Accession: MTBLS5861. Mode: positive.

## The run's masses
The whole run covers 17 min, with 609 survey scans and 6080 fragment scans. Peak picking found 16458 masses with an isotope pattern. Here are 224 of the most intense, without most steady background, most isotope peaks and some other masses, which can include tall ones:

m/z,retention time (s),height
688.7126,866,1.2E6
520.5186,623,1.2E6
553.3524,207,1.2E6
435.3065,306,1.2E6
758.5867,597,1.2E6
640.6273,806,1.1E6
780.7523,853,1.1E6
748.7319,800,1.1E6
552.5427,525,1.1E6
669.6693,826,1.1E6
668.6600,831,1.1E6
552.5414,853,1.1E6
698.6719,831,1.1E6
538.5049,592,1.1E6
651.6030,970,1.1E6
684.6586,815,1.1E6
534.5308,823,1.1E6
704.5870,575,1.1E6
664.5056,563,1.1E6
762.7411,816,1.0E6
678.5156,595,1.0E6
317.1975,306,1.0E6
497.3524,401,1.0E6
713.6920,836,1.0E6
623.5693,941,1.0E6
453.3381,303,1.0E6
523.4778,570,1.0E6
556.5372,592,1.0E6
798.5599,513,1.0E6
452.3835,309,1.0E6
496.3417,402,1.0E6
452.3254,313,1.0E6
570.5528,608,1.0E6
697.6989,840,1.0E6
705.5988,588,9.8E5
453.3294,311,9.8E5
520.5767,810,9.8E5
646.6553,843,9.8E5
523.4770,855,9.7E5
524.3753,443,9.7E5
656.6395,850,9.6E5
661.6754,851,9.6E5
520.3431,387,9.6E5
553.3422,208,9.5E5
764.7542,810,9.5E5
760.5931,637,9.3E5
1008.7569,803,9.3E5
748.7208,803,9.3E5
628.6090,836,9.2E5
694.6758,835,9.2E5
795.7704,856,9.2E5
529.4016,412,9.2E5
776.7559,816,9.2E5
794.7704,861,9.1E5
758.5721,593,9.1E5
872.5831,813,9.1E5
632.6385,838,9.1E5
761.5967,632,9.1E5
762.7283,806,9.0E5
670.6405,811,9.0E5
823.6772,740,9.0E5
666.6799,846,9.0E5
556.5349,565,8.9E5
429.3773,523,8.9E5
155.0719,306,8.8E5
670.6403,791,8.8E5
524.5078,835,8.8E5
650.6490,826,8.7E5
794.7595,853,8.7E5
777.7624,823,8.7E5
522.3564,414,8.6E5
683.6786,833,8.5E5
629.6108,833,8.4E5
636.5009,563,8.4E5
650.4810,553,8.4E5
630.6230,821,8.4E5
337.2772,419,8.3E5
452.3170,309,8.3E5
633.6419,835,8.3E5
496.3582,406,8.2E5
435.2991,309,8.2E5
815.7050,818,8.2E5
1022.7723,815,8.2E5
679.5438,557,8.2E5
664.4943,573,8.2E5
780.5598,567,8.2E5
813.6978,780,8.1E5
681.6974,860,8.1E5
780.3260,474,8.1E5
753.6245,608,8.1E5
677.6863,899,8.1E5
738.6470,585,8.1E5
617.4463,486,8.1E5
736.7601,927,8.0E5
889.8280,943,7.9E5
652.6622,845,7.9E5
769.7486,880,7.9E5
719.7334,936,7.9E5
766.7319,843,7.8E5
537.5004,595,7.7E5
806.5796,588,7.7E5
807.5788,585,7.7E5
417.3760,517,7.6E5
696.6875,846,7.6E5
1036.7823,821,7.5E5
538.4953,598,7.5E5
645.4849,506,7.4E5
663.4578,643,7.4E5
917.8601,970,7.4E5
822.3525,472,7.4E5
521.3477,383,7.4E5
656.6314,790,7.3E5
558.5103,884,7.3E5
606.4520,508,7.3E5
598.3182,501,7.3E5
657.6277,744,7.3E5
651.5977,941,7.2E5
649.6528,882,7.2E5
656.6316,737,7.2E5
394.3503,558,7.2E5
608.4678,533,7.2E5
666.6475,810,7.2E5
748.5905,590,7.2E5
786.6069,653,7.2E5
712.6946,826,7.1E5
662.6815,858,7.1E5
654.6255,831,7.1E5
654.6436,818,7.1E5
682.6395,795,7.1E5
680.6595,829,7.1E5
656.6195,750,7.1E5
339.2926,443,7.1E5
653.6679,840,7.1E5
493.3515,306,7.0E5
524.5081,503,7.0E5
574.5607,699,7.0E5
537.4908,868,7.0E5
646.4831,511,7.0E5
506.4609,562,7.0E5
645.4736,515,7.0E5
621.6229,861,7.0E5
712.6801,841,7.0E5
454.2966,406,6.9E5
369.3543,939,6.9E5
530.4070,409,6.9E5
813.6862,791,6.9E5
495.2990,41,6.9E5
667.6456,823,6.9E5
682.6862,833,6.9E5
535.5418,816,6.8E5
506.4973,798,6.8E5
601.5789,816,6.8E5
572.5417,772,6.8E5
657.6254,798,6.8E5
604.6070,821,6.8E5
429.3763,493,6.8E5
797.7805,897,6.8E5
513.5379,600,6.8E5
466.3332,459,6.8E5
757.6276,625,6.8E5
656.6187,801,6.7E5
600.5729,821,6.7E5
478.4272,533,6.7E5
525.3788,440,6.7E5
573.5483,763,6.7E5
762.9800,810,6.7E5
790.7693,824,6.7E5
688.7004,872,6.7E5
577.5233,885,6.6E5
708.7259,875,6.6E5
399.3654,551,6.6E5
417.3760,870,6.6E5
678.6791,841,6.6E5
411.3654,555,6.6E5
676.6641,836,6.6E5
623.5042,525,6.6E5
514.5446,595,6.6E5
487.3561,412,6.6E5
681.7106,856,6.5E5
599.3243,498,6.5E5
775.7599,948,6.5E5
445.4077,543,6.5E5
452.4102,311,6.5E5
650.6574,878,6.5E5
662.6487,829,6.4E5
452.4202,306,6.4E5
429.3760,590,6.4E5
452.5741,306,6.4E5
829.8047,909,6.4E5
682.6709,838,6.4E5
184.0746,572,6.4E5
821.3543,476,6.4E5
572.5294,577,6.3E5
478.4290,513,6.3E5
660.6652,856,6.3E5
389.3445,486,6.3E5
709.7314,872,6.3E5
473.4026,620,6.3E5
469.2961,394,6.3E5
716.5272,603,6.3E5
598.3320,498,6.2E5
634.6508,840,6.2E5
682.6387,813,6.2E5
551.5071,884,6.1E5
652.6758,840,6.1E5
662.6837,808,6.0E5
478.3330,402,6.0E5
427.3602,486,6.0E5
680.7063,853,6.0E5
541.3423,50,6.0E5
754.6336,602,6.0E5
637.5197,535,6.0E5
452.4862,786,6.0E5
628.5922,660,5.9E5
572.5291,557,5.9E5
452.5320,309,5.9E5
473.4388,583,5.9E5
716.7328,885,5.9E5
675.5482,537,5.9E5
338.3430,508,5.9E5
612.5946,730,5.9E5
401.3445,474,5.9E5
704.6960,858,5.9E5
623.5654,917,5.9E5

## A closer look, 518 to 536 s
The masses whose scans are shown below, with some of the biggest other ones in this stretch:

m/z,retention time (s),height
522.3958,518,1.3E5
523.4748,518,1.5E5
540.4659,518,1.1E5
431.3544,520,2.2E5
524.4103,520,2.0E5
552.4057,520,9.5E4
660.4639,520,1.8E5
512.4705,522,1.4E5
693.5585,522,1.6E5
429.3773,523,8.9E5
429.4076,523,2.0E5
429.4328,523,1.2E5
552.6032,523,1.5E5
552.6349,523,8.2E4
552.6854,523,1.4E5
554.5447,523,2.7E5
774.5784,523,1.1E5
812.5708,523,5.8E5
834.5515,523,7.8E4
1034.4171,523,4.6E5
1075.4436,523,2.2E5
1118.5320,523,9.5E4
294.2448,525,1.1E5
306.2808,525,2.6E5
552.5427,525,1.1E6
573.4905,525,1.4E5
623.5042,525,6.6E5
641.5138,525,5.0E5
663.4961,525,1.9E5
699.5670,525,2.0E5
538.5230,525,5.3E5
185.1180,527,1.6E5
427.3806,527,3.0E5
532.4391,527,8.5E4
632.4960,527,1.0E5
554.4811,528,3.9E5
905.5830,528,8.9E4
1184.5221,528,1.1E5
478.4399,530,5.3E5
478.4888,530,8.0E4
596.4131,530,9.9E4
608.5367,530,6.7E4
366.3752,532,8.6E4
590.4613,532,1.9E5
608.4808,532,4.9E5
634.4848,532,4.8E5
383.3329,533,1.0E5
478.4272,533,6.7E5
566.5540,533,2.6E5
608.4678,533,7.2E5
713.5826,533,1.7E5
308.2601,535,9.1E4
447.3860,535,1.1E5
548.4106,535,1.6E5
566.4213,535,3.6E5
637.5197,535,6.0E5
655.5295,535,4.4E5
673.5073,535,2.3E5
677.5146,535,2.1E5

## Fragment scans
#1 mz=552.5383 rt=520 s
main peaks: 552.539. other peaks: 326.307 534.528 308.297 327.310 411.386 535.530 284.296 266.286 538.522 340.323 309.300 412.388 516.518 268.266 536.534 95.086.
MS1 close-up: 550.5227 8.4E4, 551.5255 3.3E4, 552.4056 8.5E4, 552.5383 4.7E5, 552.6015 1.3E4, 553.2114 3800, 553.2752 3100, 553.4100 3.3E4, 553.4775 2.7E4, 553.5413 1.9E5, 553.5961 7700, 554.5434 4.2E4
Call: [M+H-H2O]+ of Cer 35:0;O3, C35H71NO4.
Assigned peaks: m/z 552.539 C35H70NO3+ precursor | m/z 538.522 C34H68NO3+ loss of CH2 | m/z 534.528 C35H68NO2+ loss of H2O | m/z 516.518 C35H66NO+ loss of 2 H2O | m/z 411.386 C26H51O3+ loss of C9H19N | m/z 340.323 C21H42NO2+ | m/z 326.307 C20H40NO2+ | m/z 308.297 C20H38NO+ | m/z 284.296 C18H38NO+ | m/z 268.266 C17H34NO+ | m/z 266.286 C18H36N+ | m/z 95.086 C7H11+

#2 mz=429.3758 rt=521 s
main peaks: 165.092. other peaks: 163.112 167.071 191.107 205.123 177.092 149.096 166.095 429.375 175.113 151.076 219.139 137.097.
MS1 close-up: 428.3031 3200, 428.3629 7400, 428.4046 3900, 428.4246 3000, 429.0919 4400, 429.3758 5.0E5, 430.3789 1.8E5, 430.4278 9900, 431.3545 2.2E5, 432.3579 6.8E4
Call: The ion is C29H49O2+. Likely class: Prenol lipids.
Structure candidates, most likely first: Cc1c(C)c2c(c(C)c1O)C=CC(C)(CCCC(C)CCCC(C)CCCC(C)C)O2 as [M+H]+ (12%) | Tocopherylquinone, CC1=C(C)C(=O)C(CCC(C)(O)CCCC(C)CCCC(C)CCCC(C)C)=C(C)C1=O as [M+H-H2O]+ (9%) | Cc1c(C)c2c(c(C)c1O)CCC(C)(CCCC(C)CCCC(C)CCCC(C)(C)O)O2 as [M+H-H2O]+ (4%) | 13-hydroxy-alpha-tocopherol, Cc1c(C)c2c(c(C)c1O)CCC(C)(CCCC(C)CCCC(C)CCCC(C)CO)O2 as [M+H-H2O]+ (3%) | not listed (72%)
Assigned peaks: m/z 429.375 C29H49O2+ precursor | m/z 219.139 C14H19O2+ | m/z 205.123 C13H17O2+ | m/z 191.107 C12H15O2+ | m/z 177.092 C11H13O2+ | m/z 175.113 C12H15O+ | m/z 165.092 C10H13O2+ | m/z 163.112 C11H15O+ | m/z 151.076 C9H11O2+ | m/z 149.096 C10H13O+ | m/z 137.097 C9H13O+

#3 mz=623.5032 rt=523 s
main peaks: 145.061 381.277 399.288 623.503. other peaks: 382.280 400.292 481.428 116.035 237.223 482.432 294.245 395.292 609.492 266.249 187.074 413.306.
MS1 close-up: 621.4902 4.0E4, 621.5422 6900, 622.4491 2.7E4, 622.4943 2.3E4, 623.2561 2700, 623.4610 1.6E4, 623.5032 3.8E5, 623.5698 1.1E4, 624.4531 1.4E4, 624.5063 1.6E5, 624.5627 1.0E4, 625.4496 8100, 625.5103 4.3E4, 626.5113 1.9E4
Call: Tentatively CCCCCCCCCCCC(=O)OC(CCCCCCCCCC)CCCCCCCC(=O)NCC(=O)NC(CO)C(=O)O or a related isomer (C36H68N2O7, [M+H-H2O]+). Likely class: Carboxylic acids and derivatives. Another ion of the same compound would help confirm this.
Assigned peaks: m/z 623.503 C36H67N2O6+ precursor | m/z 481.428 C30H57O4+ loss of C6H10N2O2 | m/z 399.288 C21H39N2O5+ | m/z 395.292 C22H39N2O4+ | m/z 381.277 C21H37N2O4+ | m/z 294.245 C18H32NO2+ | m/z 266.249 C17H32NO+ | m/z 237.223 C16H29O+ | m/z 145.061 C5H9N2O3+ | m/z 116.035 C4H6NO3+

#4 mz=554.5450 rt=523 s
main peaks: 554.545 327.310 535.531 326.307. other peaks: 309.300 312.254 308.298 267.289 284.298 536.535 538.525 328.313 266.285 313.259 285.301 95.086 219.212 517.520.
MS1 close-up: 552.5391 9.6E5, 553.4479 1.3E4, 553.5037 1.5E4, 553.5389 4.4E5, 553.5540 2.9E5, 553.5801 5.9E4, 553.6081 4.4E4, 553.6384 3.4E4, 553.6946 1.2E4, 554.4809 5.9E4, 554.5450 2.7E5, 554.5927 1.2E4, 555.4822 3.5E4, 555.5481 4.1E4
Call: The ion is C35H70NO3+. The selected precursor is its M+2 isotope peak.

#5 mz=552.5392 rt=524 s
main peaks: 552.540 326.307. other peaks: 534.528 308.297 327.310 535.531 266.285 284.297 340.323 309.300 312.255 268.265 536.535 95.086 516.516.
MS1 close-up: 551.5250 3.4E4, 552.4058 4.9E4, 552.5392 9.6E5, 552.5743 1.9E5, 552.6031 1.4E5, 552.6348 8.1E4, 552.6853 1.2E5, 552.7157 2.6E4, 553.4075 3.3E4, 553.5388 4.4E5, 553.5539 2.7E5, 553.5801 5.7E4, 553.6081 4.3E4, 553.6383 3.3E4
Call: The ion is C35H70NO3+. Likely class: Sphingolipids.
Assigned peaks: m/z 552.540 C35H70NO3+ precursor | m/z 534.528 C35H68NO2+ loss of H2O | m/z 516.516 C35H66NO+ loss of 2 H2O | m/z 340.323 C21H42NO2+ | m/z 326.307 C20H40NO2+ | m/z 312.255 C18H34NO3+ | m/z 308.297 C20H38NO+ | m/z 284.297 C18H38NO+ | m/z 268.265 C17H34NO+ | m/z 266.285 C18H36N+ | m/z 95.086 C7H11+

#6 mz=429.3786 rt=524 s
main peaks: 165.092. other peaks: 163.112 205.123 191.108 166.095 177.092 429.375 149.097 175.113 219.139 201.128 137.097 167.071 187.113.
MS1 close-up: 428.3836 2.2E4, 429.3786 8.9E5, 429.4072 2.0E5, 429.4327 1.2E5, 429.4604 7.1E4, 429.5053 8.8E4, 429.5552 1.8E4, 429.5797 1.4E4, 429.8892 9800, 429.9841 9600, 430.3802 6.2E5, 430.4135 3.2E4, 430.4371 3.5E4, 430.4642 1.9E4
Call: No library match. Formula: undetermined.

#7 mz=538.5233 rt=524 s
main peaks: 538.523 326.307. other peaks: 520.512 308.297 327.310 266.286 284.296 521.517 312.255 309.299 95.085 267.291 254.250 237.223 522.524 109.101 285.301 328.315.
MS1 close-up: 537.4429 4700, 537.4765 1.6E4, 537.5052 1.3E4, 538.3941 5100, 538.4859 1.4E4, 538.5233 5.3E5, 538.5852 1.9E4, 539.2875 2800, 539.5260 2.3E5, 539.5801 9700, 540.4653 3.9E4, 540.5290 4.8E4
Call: The ion is C34H68NO3+. Likely class: Sphingolipids.
Assigned peaks: m/z 538.523 C34H68NO3+ precursor | m/z 520.512 C34H66NO2+ loss of H2O | m/z 326.307 C20H40NO2+ | m/z 312.255 C18H34NO3+ | m/z 308.297 C20H38NO+ | m/z 284.296 C18H38NO+ | m/z 266.286 C18H36N+ | m/z 254.250 C16H32NO+ | m/z 237.223 C16H29O+ | m/z 109.101 C8H13+ | m/z 95.085 C7H11+

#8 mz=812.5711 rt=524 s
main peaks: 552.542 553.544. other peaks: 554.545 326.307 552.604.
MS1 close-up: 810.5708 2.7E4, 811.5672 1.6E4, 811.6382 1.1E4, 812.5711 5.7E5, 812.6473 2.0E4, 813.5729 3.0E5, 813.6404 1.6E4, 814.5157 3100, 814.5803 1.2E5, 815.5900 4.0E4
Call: Likely formula C41H82NO12P ([M+H]+, ion C41H83NO12P+).
Assigned peaks: m/z 326.307 C20H40NO2+

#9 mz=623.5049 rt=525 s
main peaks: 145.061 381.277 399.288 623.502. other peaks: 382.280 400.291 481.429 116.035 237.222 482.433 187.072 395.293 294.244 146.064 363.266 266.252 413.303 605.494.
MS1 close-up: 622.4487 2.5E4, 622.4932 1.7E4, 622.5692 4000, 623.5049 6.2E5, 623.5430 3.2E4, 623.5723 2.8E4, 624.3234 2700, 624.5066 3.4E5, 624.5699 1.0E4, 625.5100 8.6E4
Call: Best ion formula, uncertain: C36H67N2O6+. Another ion of the same compound would help confirm this.
Assigned peaks: m/z 623.502 C36H67N2O6+ precursor | m/z 605.494 C36H65N2O5+ loss of H2O | m/z 481.429 C30H57O4+ loss of C6H10N2O2 | m/z 413.303 C22H41N2O5+ | m/z 399.288 C21H39N2O5+ | m/z 395.293 C22H39N2O4+ | m/z 381.277 C21H37N2O4+ | m/z 363.266 C21H35N2O3+ | m/z 294.244 C18H32NO2+ | m/z 237.222 C16H29O+ | m/z 187.072 C7H11N2O4+ | m/z 145.061 C5H9N2O3+ | m/z 116.035 C4H6NO3+

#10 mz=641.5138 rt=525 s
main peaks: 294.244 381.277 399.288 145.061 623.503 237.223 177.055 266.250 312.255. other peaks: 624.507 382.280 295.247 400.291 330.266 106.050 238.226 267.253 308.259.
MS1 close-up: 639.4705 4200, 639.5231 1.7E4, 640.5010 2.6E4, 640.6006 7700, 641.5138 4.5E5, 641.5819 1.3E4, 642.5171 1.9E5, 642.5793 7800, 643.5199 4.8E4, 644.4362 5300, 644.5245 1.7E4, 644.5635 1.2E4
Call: Elutes with scan 3, and the two masses fit one molecule, C36H68N2O7, as [M+H-H2O]+ there and [M+H]+ here. So this ion is probably C36H69N2O7+.
Structure candidates for C36H68N2O7 [M+H]+, most likely first: Topostin D (D640), CCCCCCCCCCCCCC(CC(=O)NCC(=O)NC(CO)C(=O)O)OC(=O)CCCCCCCCCCCC(C)C (21%) | CC(C)CCCCCCCCCCCC(=O)OC(CCCCCCCCCCC(C)C)CC(=O)NCC(=O)NC(CO)C(=O)O (20%) | NAGlySer 15:0/16:0, CCCCCCCCCCCCCCC(=O)OC(CCCCCCCC)CCCCCCC(=O)NCC(=O)NC(CO)C(=O)O (13%) | not listed (46%)
Assigned peaks: m/z 623.503 C36H67N2O6+ loss of H2O | m/z 399.288 C21H39N2O5+ | m/z 381.277 C21H37N2O4+ | m/z 330.266 C18H36NO4+ | m/z 312.255 C18H34NO3+ | m/z 308.259 C19H34NO2+ | m/z 294.244 C18H32NO2+ | m/z 266.250 C17H32NO+ | m/z 237.223 C16H29O+ | m/z 177.055 C10H9O3+ | m/z 145.061 C5H9N2O3+ | m/z 106.050 C3H8NO3+

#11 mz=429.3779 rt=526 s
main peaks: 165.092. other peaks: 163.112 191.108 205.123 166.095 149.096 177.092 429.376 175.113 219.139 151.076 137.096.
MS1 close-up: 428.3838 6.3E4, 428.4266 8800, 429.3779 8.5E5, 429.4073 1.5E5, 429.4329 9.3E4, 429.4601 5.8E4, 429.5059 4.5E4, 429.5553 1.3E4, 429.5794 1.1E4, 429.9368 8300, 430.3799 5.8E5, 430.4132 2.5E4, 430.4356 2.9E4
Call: The ion is C29H49O2+. Likely class: Prenol lipids.
Structure candidates, most likely first: Cc1c(C)c2c(c(C)c1O)C=CC(C)(CCCC(C)CCCC(C)CCCC(C)C)O2 as [M+H]+ (12%) | Tocopherylquinone, CC1=C(C)C(=O)C(CCC(C)(O)CCCC(C)CCCC(C)CCCC(C)C)=C(C)C1=O as [M+H-H2O]+ (9%) | Cc1c(C)c2c(c(C)c1O)CCC(C)(CCCC(C)CCCC(C)CCCC(C)(C)O)O2 as [M+H-H2O]+ (4%) | 13-hydroxy-alpha-tocopherol, Cc1c(C)c2c(c(C)c1O)CCC(C)(CCCC(C)CCCC(C)CCCC(C)CO)O2 as [M+H-H2O]+ (3%) | not listed (72%)
Assigned peaks: m/z 429.376 C29H49O2+ precursor | m/z 219.139 C14H19O2+ | m/z 205.123 C13H17O2+ | m/z 191.108 C12H15O2+ | m/z 177.092 C11H13O2+ | m/z 175.113 C12H15O+ | m/z 165.092 C10H13O2+ | m/z 163.112 C11H15O+ | m/z 151.076 C9H11O2+ | m/z 149.096 C10H13O+ | m/z 137.096 C9H13O+

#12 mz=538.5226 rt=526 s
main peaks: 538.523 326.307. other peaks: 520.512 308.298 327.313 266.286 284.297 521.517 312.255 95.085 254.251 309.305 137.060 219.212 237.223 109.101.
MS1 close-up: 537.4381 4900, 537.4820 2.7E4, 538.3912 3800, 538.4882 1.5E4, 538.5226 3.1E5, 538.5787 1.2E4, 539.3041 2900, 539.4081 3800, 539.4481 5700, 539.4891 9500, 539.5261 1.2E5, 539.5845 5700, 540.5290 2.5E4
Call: The ion is C34H68NO3+. Likely class: Sphingolipids.
Assigned peaks: m/z 538.523 C34H68NO3+ precursor | m/z 520.512 C34H66NO2+ loss of H2O | m/z 326.307 C20H40NO2+ | m/z 312.255 C18H34NO3+ | m/z 308.298 C20H38NO+ | m/z 284.297 C18H38NO+ | m/z 266.286 C18H36N+ | m/z 237.223 C16H29O+ | m/z 219.212 C16H27+ | m/z 137.060 C8H9O2+ | m/z 109.101 C8H13+ | m/z 95.085 C7H11+

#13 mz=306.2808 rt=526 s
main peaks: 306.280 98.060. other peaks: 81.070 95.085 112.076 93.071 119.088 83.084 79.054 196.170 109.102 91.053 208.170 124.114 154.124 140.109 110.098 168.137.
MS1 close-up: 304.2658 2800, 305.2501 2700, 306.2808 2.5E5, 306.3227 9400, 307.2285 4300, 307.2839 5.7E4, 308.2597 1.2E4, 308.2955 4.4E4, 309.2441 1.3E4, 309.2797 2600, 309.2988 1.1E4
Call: Best ion formula, uncertain: C20H36NO+.
Assigned peaks: m/z 306.280 C20H36NO+ precursor | m/z 208.170 C13H22NO+ loss of C7H14 | m/z 196.170 C12H22NO+ loss of C8H14 | m/z 154.124 C9H16NO+ loss of C11H20 | m/z 124.114 C8H14N+ loss of C12H22O | m/z 112.076 C6H10NO+ loss of C14H26 | m/z 109.102 C8H13+ loss of C12H23NO | m/z 98.060 C5H8NO+ | m/z 95.085 C7H11+ | m/z 81.070 C6H9+ | m/z 79.054 C6H7+

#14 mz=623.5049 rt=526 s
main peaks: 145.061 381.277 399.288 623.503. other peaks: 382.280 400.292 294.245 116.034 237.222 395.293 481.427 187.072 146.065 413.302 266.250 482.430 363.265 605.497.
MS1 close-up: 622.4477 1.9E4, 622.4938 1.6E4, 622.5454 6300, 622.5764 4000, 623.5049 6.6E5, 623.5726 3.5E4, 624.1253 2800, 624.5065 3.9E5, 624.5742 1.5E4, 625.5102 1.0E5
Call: Best ion formula, uncertain: C36H67N2O6+. Another ion of the same compound would help confirm this.
Assigned peaks: m/z 623.503 C36H67N2O6+ precursor | m/z 481.427 C30H57O4+ loss of C6H10N2O2 | m/z 413.302 C22H41N2O5+ | m/z 399.288 C21H39N2O5+ | m/z 395.293 C22H39N2O4+ | m/z 381.277 C21H37N2O4+ | m/z 363.265 C21H35N2O3+ | m/z 294.245 C18H32NO2+ | m/z 266.250 C17H32NO+ | m/z 237.222 C16H29O+ | m/z 187.072 C7H11N2O4+ | m/z 145.061 C5H9N2O3+ | m/z 116.034 C4H6NO3+

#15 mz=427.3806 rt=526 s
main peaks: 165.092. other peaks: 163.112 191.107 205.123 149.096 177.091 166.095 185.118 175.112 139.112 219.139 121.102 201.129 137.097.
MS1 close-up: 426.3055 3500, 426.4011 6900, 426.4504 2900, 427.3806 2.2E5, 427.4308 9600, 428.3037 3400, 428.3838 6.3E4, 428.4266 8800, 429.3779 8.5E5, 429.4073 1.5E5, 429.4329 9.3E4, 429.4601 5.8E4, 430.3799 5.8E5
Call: Best ion formula, uncertain: C26H51O4+.
Assigned peaks: m/z 185.118 C10H17O3+ | m/z 175.112 C12H15O+ | m/z 165.092 C10H13O2+ | m/z 163.112 C11H15O+ | m/z 149.096 C10H13O+ | m/z 139.112 C9H15O+ | m/z 137.097 C9H13O+ | m/z 121.102 C9H13+

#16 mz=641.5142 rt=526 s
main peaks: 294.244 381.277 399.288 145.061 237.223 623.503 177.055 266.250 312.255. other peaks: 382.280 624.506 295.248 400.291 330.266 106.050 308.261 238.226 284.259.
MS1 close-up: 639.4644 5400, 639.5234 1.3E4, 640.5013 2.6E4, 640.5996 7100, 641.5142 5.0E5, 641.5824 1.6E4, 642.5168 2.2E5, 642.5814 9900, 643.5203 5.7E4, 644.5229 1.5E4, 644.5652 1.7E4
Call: Appears at about the same time as scan 3, and the two masses fit one molecule, C36H68N2O7, as [M+H-H2O]+ there and [M+H]+ here. That would make the ion C36H69N2O7+.
Structure candidates for C36H68N2O7 [M+H]+, most likely first: Topostin D (D640), CCCCCCCCCCCCCC(CC(=O)NCC(=O)NC(CO)C(=O)O)OC(=O)CCCCCCCCCCCC(C)C (21%) | CC(C)CCCCCCCCCCCC(=O)OC(CCCCCCCCCCC(C)C)CC(=O)NCC(=O)NC(CO)C(=O)O (20%) | NAGlySer 15:0/16:0, CCCCCCCCCCCCCCC(=O)OC(CCCCCCCC)CCCCCCC(=O)NCC(=O)NC(CO)C(=O)O (13%) | not listed (46%)
Assigned peaks: m/z 623.503 C36H67N2O6+ loss of H2O | m/z 399.288 C21H39N2O5+ | m/z 381.277 C21H37N2O4+ | m/z 330.266 C18H36NO4+ | m/z 312.255 C18H34NO3+ | m/z 308.261 C19H34NO2+ | m/z 294.244 C18H32NO2+ | m/z 284.259 C17H34NO2+ | m/z 266.250 C17H32NO+ | m/z 237.223 C16H29O+ | m/z 177.055 C10H9O3+ | m/z 145.061 C5H9N2O3+ | m/z 106.050 C3H8NO3+

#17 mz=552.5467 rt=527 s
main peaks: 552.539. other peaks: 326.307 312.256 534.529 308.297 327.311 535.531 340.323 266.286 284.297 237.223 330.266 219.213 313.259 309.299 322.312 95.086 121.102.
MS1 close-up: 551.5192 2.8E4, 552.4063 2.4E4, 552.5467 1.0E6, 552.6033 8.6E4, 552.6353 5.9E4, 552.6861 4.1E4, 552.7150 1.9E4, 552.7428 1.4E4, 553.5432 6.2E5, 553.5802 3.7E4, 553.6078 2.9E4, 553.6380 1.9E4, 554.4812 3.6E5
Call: Appears at about the same time as scan 8, which has this ion among its fragments, so it may be a piece broken off in the ion source. From this scan alone: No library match. Formula: undetermined. Small ions: 121.102 C9H13+, 95.086 C7H11+.

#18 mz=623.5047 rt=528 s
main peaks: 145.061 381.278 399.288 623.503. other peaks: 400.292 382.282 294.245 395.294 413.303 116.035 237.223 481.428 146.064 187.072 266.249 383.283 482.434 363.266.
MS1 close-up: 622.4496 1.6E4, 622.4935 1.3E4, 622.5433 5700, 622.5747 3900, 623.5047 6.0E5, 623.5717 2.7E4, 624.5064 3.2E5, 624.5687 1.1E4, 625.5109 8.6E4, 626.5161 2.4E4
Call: Best ion formula, uncertain: C36H67N2O6+. Another ion of the same compound would help confirm this.
Assigned peaks: m/z 623.503 C36H67N2O6+ precursor | m/z 481.428 C30H57O4+ loss of C6H10N2O2 | m/z 413.303 C22H41N2O5+ | m/z 399.288 C21H39N2O5+ | m/z 395.294 C22H39N2O4+ | m/z 381.278 C21H37N2O4+ | m/z 363.266 C21H35N2O3+ | m/z 294.245 C18H32NO2+ | m/z 266.249 C17H32NO+ | m/z 237.223 C16H29O+ | m/z 187.072 C7H11N2O4+ | m/z 145.061 C5H9N2O3+ | m/z 116.035 C4H6NO3+

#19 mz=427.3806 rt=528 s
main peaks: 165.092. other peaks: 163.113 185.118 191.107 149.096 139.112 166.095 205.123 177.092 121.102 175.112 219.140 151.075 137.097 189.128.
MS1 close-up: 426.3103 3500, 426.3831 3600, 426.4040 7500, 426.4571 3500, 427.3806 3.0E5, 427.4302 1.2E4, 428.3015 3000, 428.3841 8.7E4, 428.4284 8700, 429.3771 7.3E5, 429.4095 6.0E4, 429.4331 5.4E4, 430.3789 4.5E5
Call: Best ion formula, uncertain: C26H51O4+.
Structure candidates for C26H50O4 [M+H]+, most likely first: Dioctyl sebacate, CCCCCCCCOC(=O)CCCCCCCCC(=O)OCCCCCCCC (25%) | not listed (75%)
Assigned peaks: m/z 189.128 C13H17O+ | m/z 185.118 C10H17O3+ | m/z 175.112 C12H15O+ | m/z 165.092 C10H13O2+ | m/z 163.113 C11H15O+ | m/z 151.075 C9H11O2+ | m/z 149.096 C10H13O+ | m/z 139.112 C9H15O+ | m/z 137.097 C9H13O+ | m/z 121.102 C9H13+

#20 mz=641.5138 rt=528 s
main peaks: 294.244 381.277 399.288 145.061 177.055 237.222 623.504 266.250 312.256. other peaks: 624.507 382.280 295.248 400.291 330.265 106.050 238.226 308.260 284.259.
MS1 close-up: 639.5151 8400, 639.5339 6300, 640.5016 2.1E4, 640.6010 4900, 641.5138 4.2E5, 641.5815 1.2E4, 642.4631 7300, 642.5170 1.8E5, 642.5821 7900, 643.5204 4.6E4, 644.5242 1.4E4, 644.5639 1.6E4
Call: Appears at about the same time as scan 3, and the two masses fit one molecule, C36H68N2O7, as [M+H-H2O]+ there and [M+H]+ here. So this ion is probably C36H69N2O7+.
Structure candidates for C36H68N2O7 [M+H]+, most likely first: Topostin D (D640), CCCCCCCCCCCCCC(CC(=O)NCC(=O)NC(CO)C(=O)O)OC(=O)CCCCCCCCCCCC(C)C (21%) | CC(C)CCCCCCCCCCCC(=O)OC(CCCCCCCCCCC(C)C)CC(=O)NCC(=O)NC(CO)C(=O)O (20%) | NAGlySer 15:0/16:0, CCCCCCCCCCCCCCC(=O)OC(CCCCCCCC)CCCCCCC(=O)NCC(=O)NC(CO)C(=O)O (13%) | not listed (46%)
Assigned peaks: m/z 623.504 C36H67N2O6+ loss of H2O | m/z 399.288 C21H39N2O5+ | m/z 381.277 C21H37N2O4+ | m/z 330.265 C18H36NO4+ | m/z 312.256 C18H34NO3+ | m/z 308.260 C19H34NO2+ | m/z 294.244 C18H32NO2+ | m/z 284.259 C17H34NO2+ | m/z 266.250 C17H32NO+ | m/z 237.222 C16H29O+ | m/z 177.055 C10H9O3+ | m/z 145.061 C5H9N2O3+ | m/z 106.050 C3H8NO3+

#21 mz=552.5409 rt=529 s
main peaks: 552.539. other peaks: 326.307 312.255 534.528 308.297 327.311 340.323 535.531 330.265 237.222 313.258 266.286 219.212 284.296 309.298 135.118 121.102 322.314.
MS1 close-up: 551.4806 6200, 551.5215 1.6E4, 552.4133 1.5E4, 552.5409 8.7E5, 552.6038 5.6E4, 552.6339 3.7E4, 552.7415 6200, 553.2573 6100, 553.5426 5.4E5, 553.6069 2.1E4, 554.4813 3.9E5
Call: Elutes with scan 8, whose fragments include this mass, so it may be a piece formed before the scan. Going by this scan only: Likely the lipid Cer 35:0;O3 (C35H71NO4, [M+H-H2O]+).
Assigned peaks: m/z 552.539 C35H70NO3+ precursor | m/z 534.528 C35H68NO2+ loss of H2O | m/z 340.323 C21H42NO2+ | m/z 326.307 C20H40NO2+ | m/z 312.255 C18H34NO3+ | m/z 308.297 C20H38NO+ | m/z 284.296 C18H38NO+ | m/z 266.286 C18H36N+ | m/z 237.222 C16H29O+ | m/z 219.212 C16H27+ | m/z 135.118 C10H15+ | m/z 121.102 C9H13+

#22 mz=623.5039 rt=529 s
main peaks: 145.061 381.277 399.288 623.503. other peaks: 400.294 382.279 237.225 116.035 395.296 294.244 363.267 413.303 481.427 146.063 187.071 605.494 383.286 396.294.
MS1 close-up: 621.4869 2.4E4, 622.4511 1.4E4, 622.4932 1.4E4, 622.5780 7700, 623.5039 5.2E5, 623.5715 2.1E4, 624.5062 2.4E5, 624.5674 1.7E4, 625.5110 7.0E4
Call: Tentatively CCCCCCCCCCCCCCCCCC(=O)OC(CCCCCC)CCCCCC(=O)NCC(=O)NC(CO)C(=O)O or a related isomer (C36H68N2O7, [M+H-H2O]+). Likely class: Carboxylic acids and derivatives. Another ion of the same compound would help confirm this.
Assigned peaks: m/z 623.503 C36H67N2O6+ precursor | m/z 605.494 C36H65N2O5+ loss of H2O | m/z 481.427 C30H57O4+ loss of C6H10N2O2 | m/z 413.303 C22H41N2O5+ | m/z 399.288 C21H39N2O5+ | m/z 381.277 C21H37N2O4+ | m/z 363.267 C21H35N2O3+ | m/z 294.244 C18H32NO2+ | m/z 187.071 C7H11N2O4+ | m/z 145.061 C5H9N2O3+ | m/z 116.035 C4H6NO3+

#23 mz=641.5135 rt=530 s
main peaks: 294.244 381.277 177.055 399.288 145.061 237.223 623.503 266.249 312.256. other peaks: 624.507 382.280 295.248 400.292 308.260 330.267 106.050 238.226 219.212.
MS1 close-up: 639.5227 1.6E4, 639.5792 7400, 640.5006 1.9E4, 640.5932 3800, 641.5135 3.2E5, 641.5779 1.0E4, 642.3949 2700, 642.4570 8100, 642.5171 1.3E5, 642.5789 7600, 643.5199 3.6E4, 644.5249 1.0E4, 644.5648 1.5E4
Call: Comes out with scan 3, and together they fit one molecule, C36H68N2O7, as [M+H-H2O]+ there and [M+H]+ here. That would make the ion C36H69N2O7+.
Structure candidates for C36H68N2O7 [M+H]+, most likely first: Topostin D (D640), CCCCCCCCCCCCCC(CC(=O)NCC(=O)NC(CO)C(=O)O)OC(=O)CCCCCCCCCCCC(C)C (14%) | CC(C)CCCCCCCCCCCC(=O)OC(CCCCCCCCCCC(C)C)CC(=O)NCC(=O)NC(CO)C(=O)O (14%) | NAGlySer 15:0/16:0, CCCCCCCCCCCCCCC(=O)OC(CCCCCCCC)CCCCCCC(=O)NCC(=O)NC(CO)C(=O)O (4%) | not listed (68%)
Assigned peaks: m/z 623.503 C36H67N2O6+ loss of H2O | m/z 399.288 C21H39N2O5+ | m/z 381.277 C21H37N2O4+ | m/z 330.267 C18H36NO4+ | m/z 312.256 C18H34NO3+ | m/z 308.260 C19H34NO2+ | m/z 294.244 C18H32NO2+ | m/z 266.249 C17H32NO+ | m/z 237.223 C16H29O+ | m/z 219.212 C16H27+ | m/z 177.055 C10H9O3+ | m/z 145.061 C5H9N2O3+ | m/z 106.050 C3H8NO3+

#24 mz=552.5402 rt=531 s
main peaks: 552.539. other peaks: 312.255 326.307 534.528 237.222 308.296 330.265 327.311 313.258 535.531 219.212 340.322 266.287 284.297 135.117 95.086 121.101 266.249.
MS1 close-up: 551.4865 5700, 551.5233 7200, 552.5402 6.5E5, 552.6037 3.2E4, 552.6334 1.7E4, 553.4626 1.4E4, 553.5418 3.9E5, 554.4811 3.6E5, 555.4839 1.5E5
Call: Elutes with scan 8, whose fragments include this mass, so it may be a piece broken off in the ion source. Without that clue: Tentatively the lipid Cer 35:0;O3 (C35H71NO4, [M+H-H2O]+).
Assigned peaks: m/z 552.539 C35H70NO3+ precursor | m/z 534.528 C35H68NO2+ loss of H2O | m/z 340.322 C21H42NO2+ | m/z 326.307 C20H40NO2+ | m/z 312.255 C18H34NO3+ | m/z 308.296 C20H38NO+ | m/z 284.297 C18H38NO+ | m/z 266.287 C18H36N+ | m/z 266.249 C17H32NO+ | m/z 237.222 C16H29O+ | m/z 219.212 C16H27+ | m/z 135.117 C10H15+ | m/z 121.101 C9H13+ | m/z 95.086 C7H11+

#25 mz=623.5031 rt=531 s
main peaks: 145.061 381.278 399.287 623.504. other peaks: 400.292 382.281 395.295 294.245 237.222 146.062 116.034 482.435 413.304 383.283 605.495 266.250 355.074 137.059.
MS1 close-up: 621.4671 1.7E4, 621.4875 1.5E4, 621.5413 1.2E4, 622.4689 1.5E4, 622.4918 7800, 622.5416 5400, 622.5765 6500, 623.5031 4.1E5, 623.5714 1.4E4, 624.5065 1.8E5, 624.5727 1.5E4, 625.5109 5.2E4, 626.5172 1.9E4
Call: Best ion formula, uncertain: C36H67N2O6+. Likely class: Carboxylic acids and derivatives. Another ion of the same compound would help confirm this.
Assigned peaks: m/z 623.504 C36H67N2O6+ precursor | m/z 413.304 C22H41N2O5+ | m/z 399.287 C21H39N2O5+ | m/z 381.278 C21H37N2O4+ | m/z 294.245 C18H32NO2+ | m/z 266.250 C17H32NO+ | m/z 237.222 C16H29O+ | m/z 145.061 C5H9N2O3+ | m/z 137.059 C8H9O2+ | m/z 116.034 C4H6NO3+

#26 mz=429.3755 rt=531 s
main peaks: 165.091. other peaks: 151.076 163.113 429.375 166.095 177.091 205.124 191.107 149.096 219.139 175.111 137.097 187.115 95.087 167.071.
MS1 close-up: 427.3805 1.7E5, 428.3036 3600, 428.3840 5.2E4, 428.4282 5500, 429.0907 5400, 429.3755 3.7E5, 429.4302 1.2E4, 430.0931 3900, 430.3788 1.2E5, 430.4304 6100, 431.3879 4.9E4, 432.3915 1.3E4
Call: The ion is C29H49O2+. Likely class: Prenol lipids.
Structure candidates, most likely first: Cc1c(C)c2c(c(C)c1O)C=CC(C)(CCCC(C)CCCC(C)CCCC(C)C)O2 as [M+H]+ (19%) | Tocopherylquinone, CC1=C(C)C(=O)C(CCC(C)(O)CCCC(C)CCCC(C)CCCC(C)C)=C(C)C1=O as [M+H-H2O]+ (6%) | not listed (75%)
Assigned peaks: m/z 429.375 C29H49O2+ precursor | m/z 219.139 C14H19O2+ | m/z 205.124 C13H17O2+ | m/z 191.107 C12H15O2+ | m/z 177.091 C11H13O2+ | m/z 175.111 C12H15O+ | m/z 165.091 C10H13O2+ | m/z 163.113 C11H15O+ | m/z 151.076 C9H11O2+ | m/z 149.096 C10H13O+ | m/z 137.097 C9H13O+

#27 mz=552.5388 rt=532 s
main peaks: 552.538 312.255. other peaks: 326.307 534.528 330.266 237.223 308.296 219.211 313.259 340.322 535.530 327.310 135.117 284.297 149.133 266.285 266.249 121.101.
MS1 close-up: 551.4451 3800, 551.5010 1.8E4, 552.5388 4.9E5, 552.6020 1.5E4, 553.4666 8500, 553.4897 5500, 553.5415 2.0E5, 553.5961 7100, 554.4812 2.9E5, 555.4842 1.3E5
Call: Elutes with scan 8, whose fragments include this mass, so it may be a piece broken off in the ion source. Going by this scan only: Tentatively the lipid Cer 35:0;O3 (C35H71NO4, [M+H-H2O]+).
Assigned peaks: m/z 552.538 C35H70NO3+ precursor | m/z 534.528 C35H68NO2+ loss of H2O | m/z 340.322 C21H42NO2+ | m/z 326.307 C20H40NO2+ | m/z 312.255 C18H34NO3+ | m/z 308.296 C20H38NO+ | m/z 284.297 C18H38NO+ | m/z 266.285 C18H36N+ | m/z 266.249 C17H32NO+ | m/z 237.223 C16H29O+ | m/z 219.211 C16H27+ | m/z 149.133 C11H17+ | m/z 135.117 C10H15+ | m/z 121.101 C9H13+

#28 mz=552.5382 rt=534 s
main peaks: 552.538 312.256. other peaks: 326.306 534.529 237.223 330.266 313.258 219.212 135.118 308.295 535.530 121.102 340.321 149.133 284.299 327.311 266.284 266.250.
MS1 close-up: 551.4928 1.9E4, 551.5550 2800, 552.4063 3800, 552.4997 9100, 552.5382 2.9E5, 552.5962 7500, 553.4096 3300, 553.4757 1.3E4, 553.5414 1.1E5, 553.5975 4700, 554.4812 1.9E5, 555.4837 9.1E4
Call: Appears at about the same time as scan 8, whose fragments include this mass, so it may be a piece formed before the scan. From this scan alone: Tentatively the lipid Cer 35:0;O3 (C35H71NO4, [M+H-H2O]+).
Assigned peaks: m/z 552.538 C35H70NO3+ precursor | m/z 534.529 C35H68NO2+ loss of H2O | m/z 340.321 C21H42NO2+ | m/z 326.306 C20H40NO2+ | m/z 312.256 C18H34NO3+ | m/z 308.295 C20H38NO+ | m/z 266.284 C18H36N+ | m/z 266.250 C17H32NO+ | m/z 237.223 C16H29O+ | m/z 219.212 C16H27+ | m/z 149.133 C11H17+ | m/z 135.118 C10H15+ | m/z 121.102 C9H13+

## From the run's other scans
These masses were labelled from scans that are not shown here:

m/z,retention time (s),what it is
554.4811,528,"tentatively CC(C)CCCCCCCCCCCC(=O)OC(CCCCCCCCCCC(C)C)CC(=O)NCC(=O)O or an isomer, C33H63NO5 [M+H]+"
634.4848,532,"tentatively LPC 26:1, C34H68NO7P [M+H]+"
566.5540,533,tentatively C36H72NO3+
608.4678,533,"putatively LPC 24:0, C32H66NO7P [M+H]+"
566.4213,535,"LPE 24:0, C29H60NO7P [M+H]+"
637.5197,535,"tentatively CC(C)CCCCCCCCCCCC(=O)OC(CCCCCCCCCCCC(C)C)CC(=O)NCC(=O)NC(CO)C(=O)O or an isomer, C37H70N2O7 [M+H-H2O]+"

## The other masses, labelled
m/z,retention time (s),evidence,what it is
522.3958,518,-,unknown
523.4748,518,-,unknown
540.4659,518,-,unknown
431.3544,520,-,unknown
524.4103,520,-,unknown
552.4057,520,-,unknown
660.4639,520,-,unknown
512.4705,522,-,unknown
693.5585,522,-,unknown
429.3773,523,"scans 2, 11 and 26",C29H49O2+
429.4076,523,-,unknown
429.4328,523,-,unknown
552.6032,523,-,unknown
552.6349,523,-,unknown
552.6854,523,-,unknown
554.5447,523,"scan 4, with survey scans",probably an isotope peak of 552.5427
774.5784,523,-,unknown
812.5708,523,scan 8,probably C41H82NO12P [M+H]+
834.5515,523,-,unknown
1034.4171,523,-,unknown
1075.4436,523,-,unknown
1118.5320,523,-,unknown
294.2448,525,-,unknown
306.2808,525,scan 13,tentatively C20H36NO+
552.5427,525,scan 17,unknown
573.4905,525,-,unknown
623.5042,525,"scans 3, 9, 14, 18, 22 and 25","tentatively CCCCCCCCCCCC(=O)OC(CCCCCCCCCC)CCCCCCCC(=O)NCC(=O)NC(CO)C(=O)O or an isomer, C36H68N2O7 [M+H-H2O]+"
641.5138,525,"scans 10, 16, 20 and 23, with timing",probably [M+H]+ of the molecule that gives 623.5042 (C36H68N2O7)
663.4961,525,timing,probably [M+Na]+ of the molecule that gives 623.5042 (C36H68N2O7)
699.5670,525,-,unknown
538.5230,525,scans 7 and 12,C34H68NO3+
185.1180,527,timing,probably an in-source fragment of the molecule that gives 427.3806 (tentatively C26H51O4+)
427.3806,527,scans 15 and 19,tentatively C26H51O4+
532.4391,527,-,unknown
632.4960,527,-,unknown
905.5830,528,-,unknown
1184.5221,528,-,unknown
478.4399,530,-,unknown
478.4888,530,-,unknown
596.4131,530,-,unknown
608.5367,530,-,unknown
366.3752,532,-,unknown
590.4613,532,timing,probably [M+H-H2O]+ of the molecule that gives 608.4678 (putatively LPC 24:0)
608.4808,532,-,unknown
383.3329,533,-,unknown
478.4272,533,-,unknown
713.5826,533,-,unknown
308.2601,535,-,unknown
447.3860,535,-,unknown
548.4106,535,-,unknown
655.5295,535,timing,probably [M+H]+ of the molecule that gives 637.5197 (C37H70N2O7)
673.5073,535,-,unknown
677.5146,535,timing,probably [M+Na]+ of the molecule that gives 637.5197 (C37H70N2O7)

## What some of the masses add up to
- At 525 s, 3 masses probably come from one molecule, tentatively CCCCCCCCCCCC(=O)OC(CCCCCCCCCC)CCCCCCCC(=O)NCC(=O)NC(CO)C(=O)O or an isomer (C36H68N2O7): 623.5042 [M+H-H2O]+, 641.5138 [M+H]+ and 663.4961 [M+Na]+.
- At 533 s, 2 masses probably come from one molecule, putatively LPC 24:0 (C32H66NO7P): 608.4678 [M+H]+ and 590.4613 [M+H-H2O]+.
- At 535 s, 3 masses probably come from one molecule, tentatively CC(C)CCCCCCCCCCCC(=O)OC(CCCCCCCCCCCC(C)C)CC(=O)NCC(=O)NC(CO)C(=O)O or an isomer (C37H70N2O7): 637.5197 [M+H-H2O]+, 655.5295 [M+H]+ and 677.5146 [M+Na]+.